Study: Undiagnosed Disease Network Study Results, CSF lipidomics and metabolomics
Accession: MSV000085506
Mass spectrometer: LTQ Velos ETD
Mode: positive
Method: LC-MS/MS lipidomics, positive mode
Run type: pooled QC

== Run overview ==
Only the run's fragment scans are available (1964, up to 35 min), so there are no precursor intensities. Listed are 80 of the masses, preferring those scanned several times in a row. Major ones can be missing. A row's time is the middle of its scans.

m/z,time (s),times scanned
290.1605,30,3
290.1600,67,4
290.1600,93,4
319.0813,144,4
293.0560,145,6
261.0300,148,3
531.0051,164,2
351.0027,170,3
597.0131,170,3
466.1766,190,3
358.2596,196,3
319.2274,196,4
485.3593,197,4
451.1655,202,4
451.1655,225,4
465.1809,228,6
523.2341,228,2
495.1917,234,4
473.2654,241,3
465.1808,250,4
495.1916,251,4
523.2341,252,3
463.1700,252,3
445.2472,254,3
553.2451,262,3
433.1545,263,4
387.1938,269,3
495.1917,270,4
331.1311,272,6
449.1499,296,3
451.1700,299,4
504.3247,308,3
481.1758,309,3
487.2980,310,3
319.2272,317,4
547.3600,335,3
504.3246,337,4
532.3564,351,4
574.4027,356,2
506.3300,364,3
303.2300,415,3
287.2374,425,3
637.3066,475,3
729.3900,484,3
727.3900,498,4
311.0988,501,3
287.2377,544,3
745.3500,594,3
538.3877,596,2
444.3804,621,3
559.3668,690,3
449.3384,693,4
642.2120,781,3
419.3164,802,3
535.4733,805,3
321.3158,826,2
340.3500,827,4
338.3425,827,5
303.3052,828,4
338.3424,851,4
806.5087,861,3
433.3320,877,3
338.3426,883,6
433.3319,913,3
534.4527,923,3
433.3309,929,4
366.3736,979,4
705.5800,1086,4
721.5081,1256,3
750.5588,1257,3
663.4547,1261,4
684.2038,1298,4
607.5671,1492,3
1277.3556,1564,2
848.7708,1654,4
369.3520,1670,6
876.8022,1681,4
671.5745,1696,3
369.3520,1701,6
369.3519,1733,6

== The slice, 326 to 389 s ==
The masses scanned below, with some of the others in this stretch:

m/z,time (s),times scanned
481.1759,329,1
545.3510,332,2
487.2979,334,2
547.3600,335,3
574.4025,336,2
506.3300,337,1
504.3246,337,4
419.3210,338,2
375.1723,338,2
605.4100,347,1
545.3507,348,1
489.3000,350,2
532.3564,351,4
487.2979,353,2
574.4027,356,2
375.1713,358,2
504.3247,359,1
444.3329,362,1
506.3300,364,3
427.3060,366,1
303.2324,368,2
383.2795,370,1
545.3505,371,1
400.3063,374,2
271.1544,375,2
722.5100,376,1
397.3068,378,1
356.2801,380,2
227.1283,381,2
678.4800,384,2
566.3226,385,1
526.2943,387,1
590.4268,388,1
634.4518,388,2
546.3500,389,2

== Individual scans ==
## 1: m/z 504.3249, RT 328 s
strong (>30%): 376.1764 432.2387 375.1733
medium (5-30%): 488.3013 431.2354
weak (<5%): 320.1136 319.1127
Tentative composition C29H47NO4P+. This scan alone may not settle the call.

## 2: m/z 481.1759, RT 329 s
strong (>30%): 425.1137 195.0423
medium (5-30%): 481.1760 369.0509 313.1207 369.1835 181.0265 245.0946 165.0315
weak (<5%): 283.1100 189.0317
Precursor loses C4H8 to 425.1137. Tentative formulas, best first: C20H35O9P2+ 0.50; C25H31NaO6P+ 0.21. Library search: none.

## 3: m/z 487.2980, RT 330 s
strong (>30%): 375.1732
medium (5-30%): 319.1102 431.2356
[M+H]+ of C29H43O4P; best candidate, uncertain: CC(C)(C)c1cc2c(c(C(C)(C)C)c1)OP(=O)(O)Oc1c(cc(C(C)(C)C)cc1C(C)(C)C)C2. Class: Organic phosphoric acids and derivatives.
Structure candidates for C29H43O4P [M+H]+, most likely first: CC(C)(C)c1cc2c(c(C(C)(C)C)c1)OP(=O)(O)Oc1c(cc(C(C)(C)C)cc1C(C)(C)C)C2 54%; CC(C)(C)c1ccc2c(C(C)(C)C)c1Cc1c(C(C)(C)C)ccc(c1C(C)(C)C)OP(=O)(O)O2 4%; COP1(=O)Oc2c(cc(C(C)(C)C)cc2C(C)(C)C)-c2cc(C(C)(C)C)cc(C(C)(C)C)c2O1 4%; CC(C)(C)c1cc2c(c(C(C)(C)C)c1)Cc1c(cc(C(C)(C)C)cc1C(C)(C)C)OP(=O)(O)O2 4%; something else 34%
Assigned peaks: 319.1102 C17H20O4P+; 375.1732 C21H28O4P+; 431.2356 C25H36O4P+ (loss of C4H8)

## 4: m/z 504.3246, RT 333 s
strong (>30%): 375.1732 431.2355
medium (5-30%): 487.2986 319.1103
Elutes with scan 3, and together they fit one molecule, C29H43O4P, as [M+H]+ there and [M+NH4]+ here. The ion is then C29H47NO4P+.
Structure candidates for C29H43O4P [M+NH4]+, most likely first: CC(C)(C)c1cc2c(c(C(C)(C)C)c1)OP(=O)(O)Oc1c(cc(C(C)(C)C)cc1C(C)(C)C)C2 47%; something else 53%
Assigned peaks: 319.1103 C17H20O4P+; 375.1732 C21H28O4P+; 431.2355 C25H36O4P+ (loss of C4H11N); 487.2986 C29H44O4P+ (loss of NH3)

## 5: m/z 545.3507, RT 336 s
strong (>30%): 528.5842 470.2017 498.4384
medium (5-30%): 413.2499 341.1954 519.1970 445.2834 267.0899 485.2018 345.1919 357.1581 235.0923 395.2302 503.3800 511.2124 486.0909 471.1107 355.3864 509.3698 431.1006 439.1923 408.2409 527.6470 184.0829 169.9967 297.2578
Tentative composition C31H50N2O4P+. This ion alone may not settle the call.

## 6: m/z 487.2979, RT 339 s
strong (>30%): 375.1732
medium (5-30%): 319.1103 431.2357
[M+H]+ of C29H43O4P; best candidate, uncertain: CC(C)(C)c1cc2c(c(C(C)(C)C)c1)OP(=O)(O)Oc1c(cc(C(C)(C)C)cc1C(C)(C)C)C2. Class: Organic phosphoric acids and derivatives.
Structure candidates for C29H43O4P [M+H]+, most likely first: CC(C)(C)c1cc2c(c(C(C)(C)C)c1)OP(=O)(O)Oc1c(cc(C(C)(C)C)cc1C(C)(C)C)C2 54%; CC(C)(C)c1ccc2c(C(C)(C)C)c1Cc1c(C(C)(C)C)ccc(c1C(C)(C)C)OP(=O)(O)O2 4%; COP1(=O)Oc2c(cc(C(C)(C)C)cc2C(C)(C)C)-c2cc(C(C)(C)C)cc(C(C)(C)C)c2O1 4%; CC(C)(C)c1cc2c(c(C(C)(C)C)c1)Cc1c(cc(C(C)(C)C)cc1C(C)(C)C)OP(=O)(O)O2 4%; something else 34%
Assigned peaks: 319.1103 C17H20O4P+; 375.1732 C21H28O4P+; 431.2357 C25H36O4P+ (loss of C4H8)

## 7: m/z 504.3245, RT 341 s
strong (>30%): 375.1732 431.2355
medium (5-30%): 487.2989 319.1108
Comes out with scan 3, and together they fit one molecule, C29H43O4P, as [M+H]+ there and [M+NH4]+ here. So this ion is probably C29H47NO4P+.
Structure candidates for C29H43O4P [M+NH4]+, most likely first: CC(C)(C)c1cc2c(c(C(C)(C)C)c1)OP(=O)(O)Oc1c(cc(C(C)(C)C)cc1C(C)(C)C)C2 47%; something else 53%
Assigned peaks: 319.1108 C17H20O4P+; 375.1732 C21H28O4P+; 431.2355 C25H36O4P+ (loss of C4H11N); 487.2989 C29H44O4P+ (loss of NH3)

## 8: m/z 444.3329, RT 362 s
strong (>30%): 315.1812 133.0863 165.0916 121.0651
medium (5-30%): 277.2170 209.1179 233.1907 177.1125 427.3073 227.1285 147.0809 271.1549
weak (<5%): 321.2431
[M+NH4]+ of C24H42O6, probably CC(C)(C)CC(C)(C)c1ccc(OCCOCCOCCOCCOCCO)cc1. Class: Benzene and substituted derivatives.
Structure candidates for C24H42O6 [M+NH4]+, most likely first: CC(C)(C)CC(C)(C)c1ccc(OCCOCCOCCOCCOCCO)cc1 71%; CCCCCC(C)(C)c1ccc(OCCOCCOCCOCCOCCO)cc1 4%; something else 25%
Assigned peaks: 121.0651 C8H9O+; 147.0809 C10H11O+; 165.0916 C10H13O2+; 209.1179 C12H17O3+; 227.1285 C12H19O4+; 233.1907 C16H25O+; 271.1549 C14H23O5+; 315.1812 C16H27O6+; 427.3073 C24H43O6+ (loss of NH3)

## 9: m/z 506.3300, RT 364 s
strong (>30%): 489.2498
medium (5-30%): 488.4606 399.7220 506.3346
Tentative composition C29H47NO4P+. The selected precursor is its M+2 isotope peak.

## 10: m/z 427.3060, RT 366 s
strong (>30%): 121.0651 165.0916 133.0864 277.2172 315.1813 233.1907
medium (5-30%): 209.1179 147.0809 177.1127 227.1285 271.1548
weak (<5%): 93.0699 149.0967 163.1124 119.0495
Appears at about the same time as scan 8, and the two masses fit one molecule, C24H42O6, as [M+NH4]+ there and [M+H]+ here. [M+H]+ of C24H42O6; best candidate, uncertain: CC(C)(C)CC(C)(C)c1ccc(OCCOCCOCCOCCOCCO)cc1. Class: Benzene and substituted derivatives.
Structure candidates for C24H42O6 [M+H]+, most likely first: CC(C)(C)CC(C)(C)c1ccc(OCCOCCOCCOCCOCCO)cc1 69%; CCCCCC(C)(C)c1ccc(OCCOCCOCCOCCOCCO)cc1 4%; something else 27%
Assigned peaks: 121.0651 C8H9O+; 147.0809 C10H11O+; 165.0916 C10H13O2+; 209.1179 C12H17O3+; 227.1285 C12H19O4+; 233.1907 C16H25O+; 271.1548 C14H23O5+; 277.2172 C18H29O2+; 315.1813 C16H27O6+

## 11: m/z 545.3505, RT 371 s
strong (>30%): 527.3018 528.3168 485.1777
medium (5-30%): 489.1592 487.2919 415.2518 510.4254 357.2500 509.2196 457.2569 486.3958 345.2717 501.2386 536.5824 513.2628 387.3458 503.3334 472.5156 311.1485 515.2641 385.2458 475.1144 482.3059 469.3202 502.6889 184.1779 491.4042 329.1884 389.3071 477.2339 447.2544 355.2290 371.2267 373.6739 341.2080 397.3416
Tentative composition C31H50N2O4P+. This ion alone may not settle the call.

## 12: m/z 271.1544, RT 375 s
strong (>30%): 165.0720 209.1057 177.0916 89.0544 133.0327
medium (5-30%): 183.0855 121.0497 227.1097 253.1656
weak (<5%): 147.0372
The ion is C14H23O5+. This scan alone may not settle the call. Some main peaks are unassigned, so the spectrum may be mixed.

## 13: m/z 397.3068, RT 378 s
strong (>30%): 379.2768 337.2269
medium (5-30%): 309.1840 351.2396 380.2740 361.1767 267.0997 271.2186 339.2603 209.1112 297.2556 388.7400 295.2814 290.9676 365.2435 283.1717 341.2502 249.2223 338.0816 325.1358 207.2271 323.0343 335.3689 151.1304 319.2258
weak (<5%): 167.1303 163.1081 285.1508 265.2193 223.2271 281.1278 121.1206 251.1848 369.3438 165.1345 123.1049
The ion is C22H41N2O4+. This ion alone may not settle the call.

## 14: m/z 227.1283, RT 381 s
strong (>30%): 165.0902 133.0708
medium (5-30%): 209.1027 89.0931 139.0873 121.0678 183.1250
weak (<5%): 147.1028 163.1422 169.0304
The ion is C12H19O4+. This scan alone may not settle the call.

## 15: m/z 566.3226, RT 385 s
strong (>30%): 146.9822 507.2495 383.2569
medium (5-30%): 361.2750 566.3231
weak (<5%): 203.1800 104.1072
Likely the lipid LPC 20:4 (C28H50NO7P, [M+Na]+).
Assigned peaks: 146.9822 C2H5NaO4P+; 361.2750 C23H37O3+; 507.2495 C25H41NaO7P+ (loss of C3H9N); 566.3231 C28H50NNaO7P+ precursor

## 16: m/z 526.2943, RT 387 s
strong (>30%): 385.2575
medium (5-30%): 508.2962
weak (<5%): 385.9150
Tentative composition C27H45NO7P+. This scan alone may not settle the call.

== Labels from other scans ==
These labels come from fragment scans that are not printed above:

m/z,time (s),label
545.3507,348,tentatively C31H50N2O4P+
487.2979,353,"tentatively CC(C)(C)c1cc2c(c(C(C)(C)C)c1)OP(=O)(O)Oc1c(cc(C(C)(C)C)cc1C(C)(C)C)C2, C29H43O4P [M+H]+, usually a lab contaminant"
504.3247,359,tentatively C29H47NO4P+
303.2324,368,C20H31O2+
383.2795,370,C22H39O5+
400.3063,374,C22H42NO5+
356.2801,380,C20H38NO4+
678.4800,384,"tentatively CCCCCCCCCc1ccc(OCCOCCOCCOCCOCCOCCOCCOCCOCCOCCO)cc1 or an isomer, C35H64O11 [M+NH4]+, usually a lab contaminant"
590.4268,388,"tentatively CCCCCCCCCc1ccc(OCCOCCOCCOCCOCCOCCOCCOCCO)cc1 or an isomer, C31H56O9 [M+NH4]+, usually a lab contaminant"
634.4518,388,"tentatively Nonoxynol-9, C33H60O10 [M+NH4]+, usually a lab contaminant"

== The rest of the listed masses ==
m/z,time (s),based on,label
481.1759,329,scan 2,unlabelled
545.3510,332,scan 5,tentatively C31H50N2O4P+
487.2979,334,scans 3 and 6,"tentatively CC(C)(C)c1cc2c(c(C(C)(C)C)c1)OP(=O)(O)Oc1c(cc(C(C)(C)C)cc1C(C)(C)C)C2, C29H43O4P [M+H]+, usually a lab contaminant"
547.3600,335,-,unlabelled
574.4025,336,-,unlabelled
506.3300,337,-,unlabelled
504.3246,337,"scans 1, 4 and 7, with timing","probably [M+NH4]+ of the molecule that gives 487.2979 (C29H43O4P), usually a lab contaminant"
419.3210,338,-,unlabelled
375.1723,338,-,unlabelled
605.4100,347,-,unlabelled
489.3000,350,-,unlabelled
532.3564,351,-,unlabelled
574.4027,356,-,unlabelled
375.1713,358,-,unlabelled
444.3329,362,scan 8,"likely CC(C)(C)CC(C)(C)c1ccc(OCCOCCOCCOCCOCCO)cc1, C24H42O6 [M+NH4]+, usually a lab contaminant"
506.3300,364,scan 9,perhaps an isotope peak of C29H47NO4P+
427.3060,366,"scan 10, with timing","probably [M+H]+ of the molecule that gives 444.3329 (likely CC(C)(C)CC(C)(C)c1ccc(OCCOCCOCCOCCOCCO)cc1), usually a lab contaminant"
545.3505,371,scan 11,tentatively C31H50N2O4P+
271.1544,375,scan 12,probably C14H23O5+ (the spectrum may be mixed)
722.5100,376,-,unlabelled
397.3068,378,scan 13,probably C22H41N2O4+
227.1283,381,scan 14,probably C12H19O4+
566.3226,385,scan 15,"likely LPC 20:4, C28H50NO7P [M+Na]+"
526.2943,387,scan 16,tentatively C27H45NO7P+
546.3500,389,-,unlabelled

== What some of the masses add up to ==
- At 334 s, 2 masses probably come from one molecule, tentatively CC(C)(C)c1cc2c(c(C(C)(C)C)c1)OP(=O)(O)Oc1c(cc(C(C)(C)C)cc1C(C)(C)C)C2 (C29H43O4P), usually a lab contaminant: 487.2979 [M+H]+ and 504.3246 [M+NH4]+.
- At 362 s, 2 masses probably come from one molecule, likely CC(C)(C)CC(C)(C)c1ccc(OCCOCCOCCOCCOCCO)cc1 (C24H42O6), usually a lab contaminant: 444.3329 [M+NH4]+ and 427.3060 [M+H]+.